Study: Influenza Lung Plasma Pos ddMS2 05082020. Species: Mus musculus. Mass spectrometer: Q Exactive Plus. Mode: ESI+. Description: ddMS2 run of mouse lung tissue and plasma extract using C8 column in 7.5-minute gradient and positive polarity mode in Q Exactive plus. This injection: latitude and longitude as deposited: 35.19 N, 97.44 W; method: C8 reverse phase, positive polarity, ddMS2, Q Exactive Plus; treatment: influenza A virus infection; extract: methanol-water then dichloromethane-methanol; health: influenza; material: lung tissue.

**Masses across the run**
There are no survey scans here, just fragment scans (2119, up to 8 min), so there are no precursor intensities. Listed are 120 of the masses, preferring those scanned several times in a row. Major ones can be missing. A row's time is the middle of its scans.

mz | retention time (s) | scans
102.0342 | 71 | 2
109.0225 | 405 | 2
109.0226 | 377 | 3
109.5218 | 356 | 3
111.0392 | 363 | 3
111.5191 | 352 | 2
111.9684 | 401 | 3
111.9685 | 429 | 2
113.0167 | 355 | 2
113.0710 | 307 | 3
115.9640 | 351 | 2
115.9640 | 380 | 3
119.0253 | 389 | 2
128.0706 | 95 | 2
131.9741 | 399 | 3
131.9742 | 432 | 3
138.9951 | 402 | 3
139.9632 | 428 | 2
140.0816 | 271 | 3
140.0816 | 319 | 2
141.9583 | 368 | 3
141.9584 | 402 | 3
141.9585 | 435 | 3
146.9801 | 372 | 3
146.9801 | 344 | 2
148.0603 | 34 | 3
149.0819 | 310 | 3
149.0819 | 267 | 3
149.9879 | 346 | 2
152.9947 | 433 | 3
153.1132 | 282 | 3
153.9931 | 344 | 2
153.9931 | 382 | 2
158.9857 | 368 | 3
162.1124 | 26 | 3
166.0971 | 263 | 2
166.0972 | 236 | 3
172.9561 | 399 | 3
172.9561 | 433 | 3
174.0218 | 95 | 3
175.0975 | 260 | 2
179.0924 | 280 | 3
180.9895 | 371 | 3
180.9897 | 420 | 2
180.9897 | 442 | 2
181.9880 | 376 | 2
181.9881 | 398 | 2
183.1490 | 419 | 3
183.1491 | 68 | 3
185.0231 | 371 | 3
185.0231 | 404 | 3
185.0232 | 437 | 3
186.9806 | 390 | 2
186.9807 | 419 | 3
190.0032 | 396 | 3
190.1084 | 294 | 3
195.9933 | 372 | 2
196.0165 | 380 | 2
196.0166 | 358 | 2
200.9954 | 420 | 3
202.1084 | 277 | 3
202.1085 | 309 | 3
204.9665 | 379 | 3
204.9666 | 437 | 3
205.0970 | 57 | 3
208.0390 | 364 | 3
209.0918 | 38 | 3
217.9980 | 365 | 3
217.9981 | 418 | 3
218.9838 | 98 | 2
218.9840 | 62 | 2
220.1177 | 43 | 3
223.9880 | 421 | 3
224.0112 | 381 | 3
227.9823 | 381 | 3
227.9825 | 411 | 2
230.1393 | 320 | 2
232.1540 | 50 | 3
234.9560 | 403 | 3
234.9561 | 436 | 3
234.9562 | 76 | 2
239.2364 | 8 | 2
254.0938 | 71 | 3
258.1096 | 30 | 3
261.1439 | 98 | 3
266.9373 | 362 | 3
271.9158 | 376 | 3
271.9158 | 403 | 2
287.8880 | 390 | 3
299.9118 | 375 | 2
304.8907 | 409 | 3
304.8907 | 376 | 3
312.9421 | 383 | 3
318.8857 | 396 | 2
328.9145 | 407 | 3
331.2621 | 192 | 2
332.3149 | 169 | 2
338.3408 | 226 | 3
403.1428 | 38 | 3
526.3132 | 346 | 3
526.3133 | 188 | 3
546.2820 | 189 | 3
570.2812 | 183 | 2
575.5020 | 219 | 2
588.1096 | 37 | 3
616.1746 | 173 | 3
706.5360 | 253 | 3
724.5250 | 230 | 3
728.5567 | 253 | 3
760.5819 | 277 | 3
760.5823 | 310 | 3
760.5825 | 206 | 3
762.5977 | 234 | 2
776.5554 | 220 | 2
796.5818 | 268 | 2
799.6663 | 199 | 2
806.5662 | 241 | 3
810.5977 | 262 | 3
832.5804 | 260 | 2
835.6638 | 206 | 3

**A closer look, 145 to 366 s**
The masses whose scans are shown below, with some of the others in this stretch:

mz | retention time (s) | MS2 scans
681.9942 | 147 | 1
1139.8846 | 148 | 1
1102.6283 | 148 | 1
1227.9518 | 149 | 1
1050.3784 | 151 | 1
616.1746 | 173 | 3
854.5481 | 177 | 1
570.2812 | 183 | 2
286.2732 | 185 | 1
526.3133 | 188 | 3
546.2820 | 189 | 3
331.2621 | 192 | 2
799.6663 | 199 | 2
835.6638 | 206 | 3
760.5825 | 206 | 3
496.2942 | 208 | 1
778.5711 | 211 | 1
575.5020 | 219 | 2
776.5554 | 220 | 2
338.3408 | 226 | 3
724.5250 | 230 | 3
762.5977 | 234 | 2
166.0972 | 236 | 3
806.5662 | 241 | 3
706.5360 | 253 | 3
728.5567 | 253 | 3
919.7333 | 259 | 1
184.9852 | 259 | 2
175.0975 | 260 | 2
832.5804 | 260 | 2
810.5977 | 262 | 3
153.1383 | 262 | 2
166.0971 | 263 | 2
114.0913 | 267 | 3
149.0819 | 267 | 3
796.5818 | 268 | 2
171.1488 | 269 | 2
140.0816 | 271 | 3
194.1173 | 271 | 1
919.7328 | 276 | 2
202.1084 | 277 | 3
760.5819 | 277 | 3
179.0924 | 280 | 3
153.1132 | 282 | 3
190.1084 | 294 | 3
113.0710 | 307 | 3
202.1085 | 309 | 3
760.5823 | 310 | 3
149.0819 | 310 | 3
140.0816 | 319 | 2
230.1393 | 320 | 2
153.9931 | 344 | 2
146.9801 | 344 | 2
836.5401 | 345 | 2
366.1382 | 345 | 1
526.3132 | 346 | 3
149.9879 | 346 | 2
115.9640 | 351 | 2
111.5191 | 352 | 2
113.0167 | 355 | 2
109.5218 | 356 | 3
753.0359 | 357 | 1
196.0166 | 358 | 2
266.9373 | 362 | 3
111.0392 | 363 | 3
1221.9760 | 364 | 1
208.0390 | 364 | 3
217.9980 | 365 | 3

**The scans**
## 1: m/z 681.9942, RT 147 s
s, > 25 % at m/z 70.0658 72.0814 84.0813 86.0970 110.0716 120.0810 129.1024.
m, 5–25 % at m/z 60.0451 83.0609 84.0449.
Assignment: Fragments with one fitting formula: 120.0810 C8H10N+, 110.0716 C5H8N3+, 86.0970 C5H12N+, 84.0813 C5H10N+, 84.0449 C4H6NO+, 83.0609 C4H7N2+, 72.0814 C4H10N+, 70.0658 C4H8N+, 60.0451 C2H6NO+. Formula: undetermined. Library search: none.

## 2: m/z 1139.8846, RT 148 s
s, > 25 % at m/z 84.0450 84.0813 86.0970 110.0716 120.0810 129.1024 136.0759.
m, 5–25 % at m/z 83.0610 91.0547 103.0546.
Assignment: Fragments with one fitting formula: 120.0810 C8H10N+, 110.0716 C5H8N3+, 103.0546 C8H7+, 91.0547 C7H7+, 86.0970 C5H12N+, 84.0813 C5H10N+, 84.0450 C4H6NO+, 83.0610 C4H7N2+. Formula: undetermined. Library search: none.

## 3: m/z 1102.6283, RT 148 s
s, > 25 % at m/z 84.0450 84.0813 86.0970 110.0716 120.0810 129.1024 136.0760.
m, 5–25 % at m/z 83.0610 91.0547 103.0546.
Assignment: Fragments with one fitting formula: 120.0810 C8H10N+, 110.0716 C5H8N3+, 103.0546 C8H7+, 91.0547 C7H7+, 86.0970 C5H12N+, 84.0813 C5H10N+, 84.0450 C4H6NO+, 83.0610 C4H7N2+. Formula: undetermined. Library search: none.

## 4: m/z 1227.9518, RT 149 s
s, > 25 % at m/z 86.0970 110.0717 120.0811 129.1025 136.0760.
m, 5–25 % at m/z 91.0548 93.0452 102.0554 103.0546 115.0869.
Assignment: Fragments with one fitting formula: 120.0811 C8H10N+, 115.0869 C5H11N2O+, 110.0717 C5H8N3+, 103.0546 C8H7+, 102.0554 C4H8NO2+, 93.0452 C5H5N2+, 91.0548 C7H7+, 86.0970 C5H12N+. Formula: undetermined. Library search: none.

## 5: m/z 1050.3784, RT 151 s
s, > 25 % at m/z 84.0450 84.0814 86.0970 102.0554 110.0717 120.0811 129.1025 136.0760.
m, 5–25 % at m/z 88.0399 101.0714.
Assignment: Fragments with one fitting formula: 120.0811 C8H10N+, 110.0717 C5H8N3+, 102.0554 C4H8NO2+, 101.0714 C4H9N2O+, 88.0399 C3H6NO2+, 86.0970 C5H12N+, 84.0814 C5H10N+, 84.0450 C4H6NO+. Formula: undetermined. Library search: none.

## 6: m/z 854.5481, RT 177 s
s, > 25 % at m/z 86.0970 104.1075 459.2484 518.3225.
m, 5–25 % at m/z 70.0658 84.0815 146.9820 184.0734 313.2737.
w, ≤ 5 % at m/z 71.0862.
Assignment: Fragments with one fitting formula: 104.1075 C5H14NO+, 86.0970 C5H12N+, 84.0815 C5H10N+, 70.0658 C4H8N+. Formula: undetermined. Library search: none.

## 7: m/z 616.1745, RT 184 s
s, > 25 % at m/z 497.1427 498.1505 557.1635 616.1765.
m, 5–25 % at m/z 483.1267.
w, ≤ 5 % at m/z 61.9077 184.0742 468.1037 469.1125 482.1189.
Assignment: Candidate ion formulas, none certain: C40H26NO6+ 0.12. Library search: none.

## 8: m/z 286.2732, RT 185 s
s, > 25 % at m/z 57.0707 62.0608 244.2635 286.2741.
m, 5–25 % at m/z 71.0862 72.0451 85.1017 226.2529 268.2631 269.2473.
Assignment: Fragments are those of a N-acylethanolamine. Mass fits NAE 15:0, C17H35NO2, as [M+H]+. The spectrum gives chain length, not branching or attachment site.
Assigned peaks:
- 286.2741 = C17H36NO2+ precursor
- 269.2473 = C17H33O2+ loss of NH3
- 244.2635 = C15H34NO+ loss of C2H2O
- 226.2529 = C15H32N+ loss of C2H4O2
- 85.1017 = C6H13+
- 72.0451 = C3H6NO+
- 71.0862 = C5H11+
- 62.0608 = C2H8NO+
- 57.0707 = C4H9+

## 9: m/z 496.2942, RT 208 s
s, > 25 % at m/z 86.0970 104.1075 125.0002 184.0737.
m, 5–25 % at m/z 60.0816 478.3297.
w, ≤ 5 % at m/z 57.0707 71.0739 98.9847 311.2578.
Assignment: Fragments with one fitting formula: 104.1075 C5H14NO+, 86.0970 C5H12N+, 60.0816 C3H10N+. Candidate ion formulas, none certain: C23H48NO6P2+ 0.32. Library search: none.

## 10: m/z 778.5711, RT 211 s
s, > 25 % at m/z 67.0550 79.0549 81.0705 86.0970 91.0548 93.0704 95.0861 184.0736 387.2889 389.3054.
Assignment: Ion formula C45H81NO7P+; adduct and structure open. Confidence 0.96. Likely class: Glycerophospholipids.
Assigned peaks:
- 389.3054 = C25H41O3+
- 184.0736 = C5H15NO4P+
- 95.0861 = C7H11+
- 93.0704 = C7H9+
- 91.0548 = C7H7+
- 86.0970 = C5H12N+
- 81.0705 = C6H9+
- 79.0549 = C6H7+
- 67.0550 = C5H7+

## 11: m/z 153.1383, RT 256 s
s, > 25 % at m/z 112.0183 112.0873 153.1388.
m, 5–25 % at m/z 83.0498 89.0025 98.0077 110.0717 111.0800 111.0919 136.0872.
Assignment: Ion formula C9H17N2+; adduct and structure open. This ion alone may not settle the call. Some main peaks are unassigned, so the spectrum may be mixed.

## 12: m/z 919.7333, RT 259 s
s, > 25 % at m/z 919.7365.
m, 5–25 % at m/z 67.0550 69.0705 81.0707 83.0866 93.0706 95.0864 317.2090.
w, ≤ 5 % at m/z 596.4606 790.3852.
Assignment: Tentative composition C57H100NaO7+.
Assigned peaks:
- 919.7365 = C57H100NaO7+ precursor
- 317.2090 = C18H30NaO3+
- 95.0864 = C7H11+
- 93.0706 = C7H9+
- 83.0866 = C6H11+
- 81.0707 = C6H9+
- 69.0705 = C5H9+
- 67.0550 = C5H7+

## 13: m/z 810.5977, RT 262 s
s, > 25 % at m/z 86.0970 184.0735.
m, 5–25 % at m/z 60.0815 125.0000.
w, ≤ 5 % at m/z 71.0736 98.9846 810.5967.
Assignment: Level 3: PC 38:4 | C46H84NO8P | [M+H]+. Only the total of carbons and double bonds is known.
Assigned peaks:
- 810.5967 = C46H85NO8P+ precursor
- 184.0735 = C5H15NO4P+
- 125.0000 = C2H6O4P+
- 86.0970 = C5H12N+
- 60.0815 = C3H10N+

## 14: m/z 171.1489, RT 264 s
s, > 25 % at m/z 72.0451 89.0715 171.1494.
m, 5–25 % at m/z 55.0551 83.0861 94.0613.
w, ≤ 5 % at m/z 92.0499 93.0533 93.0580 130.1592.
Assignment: Likely formula C9H18N2O ([M+H]+, ion C9H19N2O+). Confidence 0.89.
Assigned peaks:
- 171.1494 = C9H19N2O+ precursor
- 92.0499 = C6H6N+
- 89.0715 = C3H9N2O+ loss of C6H10
- 83.0861 = C6H11+ loss of C3H8N2O
- 72.0451 = C3H6NO+ loss of C6H13N
- 55.0551 = C4H7+
Possible structures for C9H18N2O [M+H]+ (probability):
- 0.27 3-Cyclohexyl-1,1-dimethylurea, CN(C)C(=O)NC1CCCCC1
- 0.73 other

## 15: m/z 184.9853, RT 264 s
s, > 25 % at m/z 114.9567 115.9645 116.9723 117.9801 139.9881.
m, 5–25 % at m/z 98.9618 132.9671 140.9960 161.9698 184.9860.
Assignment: Likely inorganic or metal-containing ion. Confidence 0.80.

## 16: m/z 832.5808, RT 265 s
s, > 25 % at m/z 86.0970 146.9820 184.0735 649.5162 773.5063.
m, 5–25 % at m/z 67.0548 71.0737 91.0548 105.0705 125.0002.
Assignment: Appears at about the same time as scan 13, and together they fit one molecule, C46H84NO8P, as [M+H]+ there and [M+Na]+ here. The ion is then C46H84NNaO8P+.
Assigned peaks:
- 146.9820 = C2H5NaO4P+
- 105.0705 = C8H9+
- 91.0548 = C7H7+
- 86.0970 = C5H12N+
- 67.0548 = C5H7+

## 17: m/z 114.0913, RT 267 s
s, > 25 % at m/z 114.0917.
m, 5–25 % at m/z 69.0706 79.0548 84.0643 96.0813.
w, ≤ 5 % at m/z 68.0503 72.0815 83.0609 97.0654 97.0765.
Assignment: Ion formula C6H12NO+; adduct and structure open. Confidence 1.00.
Assigned peaks:
- 114.0917 = C6H12NO+ precursor
- 97.0654 = C6H9O+ loss of NH3
- 96.0813 = C6H10N+ loss of H2O
- 79.0548 = C6H7+ loss of H2O + NH3
- 72.0815 = C4H10N+ loss of C2H2O
- 69.0706 = C5H9+ loss of CH3NO
- 68.0503 = C4H6N+ loss of C2H6O

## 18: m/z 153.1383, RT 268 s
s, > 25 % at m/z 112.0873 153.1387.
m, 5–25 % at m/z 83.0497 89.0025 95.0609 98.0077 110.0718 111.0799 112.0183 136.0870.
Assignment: Ion formula C9H17N2+; adduct and structure open. This ion alone may not settle the call.

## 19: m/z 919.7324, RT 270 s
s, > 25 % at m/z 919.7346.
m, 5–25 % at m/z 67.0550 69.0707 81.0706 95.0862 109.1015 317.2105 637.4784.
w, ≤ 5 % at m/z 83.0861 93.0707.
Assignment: Tentative composition C57H100NaO7+.
Assigned peaks:
- 919.7346 = C57H100NaO7+ precursor
- 317.2105 = C18H30NaO3+
- 109.1015 = C8H13+
- 95.0862 = C7H11+
- 93.0707 = C7H9+
- 83.0861 = C6H11+
- 81.0706 = C6H9+
- 69.0707 = C5H9+
- 67.0550 = C5H7+

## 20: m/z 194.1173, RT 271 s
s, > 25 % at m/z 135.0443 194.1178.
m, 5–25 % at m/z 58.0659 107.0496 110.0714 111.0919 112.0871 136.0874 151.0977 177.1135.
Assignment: Likely formula C11H15NO2 ([M+H]+, ion C11H16NO2+). A better scan would help confirm this. Confidence 0.88.
Assigned peaks:
- 194.1178 = C11H16NO2+ precursor
- 135.0443 = C8H7O2+ loss of C3H9N
- 107.0496 = C7H7O+ loss of C4H9NO
- 58.0659 = C3H8N+

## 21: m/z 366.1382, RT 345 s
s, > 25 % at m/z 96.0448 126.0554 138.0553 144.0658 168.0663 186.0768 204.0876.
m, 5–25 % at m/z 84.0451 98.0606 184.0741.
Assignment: Likely formula C14H25NO11 ([M+H-H2O]+, ion C14H24NO10+). Confidence 0.94. Likely class: Organooxygen compounds.
Assigned peaks:
- 204.0876 = C8H14NO5+
- 186.0768 = C8H12NO4+
- 168.0663 = C8H10NO3+
- 144.0658 = C6H10NO3+
- 138.0553 = C7H8NO2+
- 126.0554 = C6H8NO2+
- 98.0606 = C5H8NO+
- 96.0448 = C5H6NO+
- 84.0451 = C4H6NO+
Possible structures (probability):
- 0.17 Glycan Lacto-N-biose, CC(=O)NC1C(O)OC(CO)C(O)C1OC1OC(CO)C(O)C(O)C1O as [M+H-H2O]+
- 0.08 Gal.beta.1-4GlcNAc, CC(=O)NC1C(O)OC(CO)C(OC2OC(CO)C(O)C(O)C2O)C1O as [M+H-H2O]+
- 0.04 GlcNAcbeta1-3Galbeta, CC(=O)NC1C(OC2C(O)C(O)OC(CO)C2O)OC(CO)C(O)C1O as [M+H-H2O]+
- 0.04 CC(=O)NC1C2OCC(O2)C(OC2OC(CO)C(O)C(O)C2O)C1O as [M+H]+
- 0.67 other

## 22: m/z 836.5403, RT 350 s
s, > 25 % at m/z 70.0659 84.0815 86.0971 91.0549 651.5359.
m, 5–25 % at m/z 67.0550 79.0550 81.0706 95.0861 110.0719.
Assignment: Fragments are those of a phosphatidylserine. Mass fits PS 40:6, C46H78NO10P, as [M+H]+. Only the total of carbons and double bonds is known.
Assigned peaks:
- 95.0861 = C7H11+
- 91.0549 = C7H7+
- 84.0815 = C5H10N+
- 81.0706 = C6H9+
- 79.0550 = C6H7+
- 70.0659 = C4H8N+
- 67.0550 = C5H7+

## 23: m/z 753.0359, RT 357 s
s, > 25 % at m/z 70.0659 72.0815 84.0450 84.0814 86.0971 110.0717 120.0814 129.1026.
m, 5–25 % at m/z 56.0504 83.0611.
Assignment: Fragments with one fitting formula: 129.1026 C6H13N2O+, 120.0814 C8H10N+, 110.0717 C5H8N3+, 86.0971 C5H12N+, 84.0814 C5H10N+, 84.0450 C4H6NO+, 83.0611 C4H7N2+, 72.0815 C4H10N+, 70.0659 C4H8N+, 56.0504 C3H6N+. Formula: undetermined. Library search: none.

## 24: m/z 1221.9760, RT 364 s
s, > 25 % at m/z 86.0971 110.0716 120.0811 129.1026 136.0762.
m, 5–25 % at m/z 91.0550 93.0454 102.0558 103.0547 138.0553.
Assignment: Fragments with one fitting formula: 138.0553 C7H8NO2+, 136.0762 C8H10NO+, 129.1026 C6H13N2O+, 120.0811 C8H10N+, 110.0716 C5H8N3+, 103.0547 C8H7+, 102.0558 C4H8NO2+, 93.0454 C5H5N2+, 91.0550 C7H7+, 86.0971 C5H12N+. Formula: undetermined. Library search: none.

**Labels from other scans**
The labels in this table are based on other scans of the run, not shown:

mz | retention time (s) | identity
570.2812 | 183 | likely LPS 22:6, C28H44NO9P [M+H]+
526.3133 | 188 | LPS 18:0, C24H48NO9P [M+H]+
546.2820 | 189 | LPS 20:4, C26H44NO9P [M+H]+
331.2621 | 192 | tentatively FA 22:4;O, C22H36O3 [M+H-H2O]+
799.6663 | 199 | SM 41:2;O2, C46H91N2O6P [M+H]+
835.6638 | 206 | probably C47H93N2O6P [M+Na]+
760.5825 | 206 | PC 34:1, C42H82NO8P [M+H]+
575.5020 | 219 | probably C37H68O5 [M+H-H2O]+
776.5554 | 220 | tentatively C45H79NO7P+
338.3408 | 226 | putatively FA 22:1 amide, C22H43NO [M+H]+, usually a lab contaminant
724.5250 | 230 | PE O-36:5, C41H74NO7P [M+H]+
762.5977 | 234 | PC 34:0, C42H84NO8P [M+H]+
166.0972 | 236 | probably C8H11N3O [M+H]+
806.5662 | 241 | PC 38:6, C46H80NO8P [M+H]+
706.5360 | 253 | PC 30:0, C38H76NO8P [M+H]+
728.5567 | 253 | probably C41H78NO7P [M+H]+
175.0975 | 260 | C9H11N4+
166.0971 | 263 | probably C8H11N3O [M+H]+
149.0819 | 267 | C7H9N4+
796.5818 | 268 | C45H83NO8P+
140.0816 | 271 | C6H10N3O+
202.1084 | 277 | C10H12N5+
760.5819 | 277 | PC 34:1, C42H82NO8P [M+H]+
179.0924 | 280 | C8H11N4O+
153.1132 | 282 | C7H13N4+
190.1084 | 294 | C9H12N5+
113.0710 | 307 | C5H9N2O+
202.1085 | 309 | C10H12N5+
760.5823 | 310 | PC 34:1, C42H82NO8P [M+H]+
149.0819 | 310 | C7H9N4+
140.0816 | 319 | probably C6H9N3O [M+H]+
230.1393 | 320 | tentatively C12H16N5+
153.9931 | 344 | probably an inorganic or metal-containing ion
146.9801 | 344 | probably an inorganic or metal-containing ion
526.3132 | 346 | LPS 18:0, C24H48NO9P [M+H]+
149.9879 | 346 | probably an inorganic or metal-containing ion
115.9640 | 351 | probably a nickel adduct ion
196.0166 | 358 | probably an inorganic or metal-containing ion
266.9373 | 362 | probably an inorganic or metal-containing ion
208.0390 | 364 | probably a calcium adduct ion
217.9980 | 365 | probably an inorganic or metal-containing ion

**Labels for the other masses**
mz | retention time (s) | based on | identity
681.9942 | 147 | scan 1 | unknown
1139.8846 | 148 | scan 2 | unknown
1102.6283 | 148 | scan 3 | unknown
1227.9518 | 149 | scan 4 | unknown
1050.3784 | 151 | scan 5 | unknown
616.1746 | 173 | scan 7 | unknown
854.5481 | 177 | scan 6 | unknown
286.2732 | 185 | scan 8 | NAE 15:0, C17H35NO2 [M+H]+
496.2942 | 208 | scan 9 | unknown
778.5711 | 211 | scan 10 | C45H81NO7P+
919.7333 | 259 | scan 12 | tentatively C57H100NaO7+
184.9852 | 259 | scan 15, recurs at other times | probably an inorganic or metal-containing ion (perhaps background, or a peak's tail)
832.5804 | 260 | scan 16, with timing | probably [M+Na]+ of the molecule that gives 810.5977 (PC 38:4)
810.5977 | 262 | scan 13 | PC 38:4, C46H84NO8P [M+H]+
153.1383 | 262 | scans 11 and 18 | probably C9H17N2+ (the spectrum may be mixed)
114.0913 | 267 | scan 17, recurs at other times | C6H12NO+ (perhaps background, or a peak's tail)
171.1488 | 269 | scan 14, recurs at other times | probably C9H18N2O [M+H]+ (perhaps background, or a peak's tail)
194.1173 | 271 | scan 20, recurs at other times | probably C11H15NO2 [M+H]+ (perhaps background, or a peak's tail)
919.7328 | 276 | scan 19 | tentatively C57H100NaO7+
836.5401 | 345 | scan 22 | PS 40:6, C46H78NO10P [M+H]+
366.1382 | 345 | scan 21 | probably C14H25NO11 [M+H-H2O]+
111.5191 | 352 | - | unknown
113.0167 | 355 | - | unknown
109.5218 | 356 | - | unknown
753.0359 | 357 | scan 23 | unknown
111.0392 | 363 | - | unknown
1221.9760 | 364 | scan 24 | unknown

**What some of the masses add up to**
- At 262 s, 2 masses probably come from one molecule, PC 38:4 (C46H84NO8P): 810.5977 [M+H]+ and 832.5804 [M+Na]+.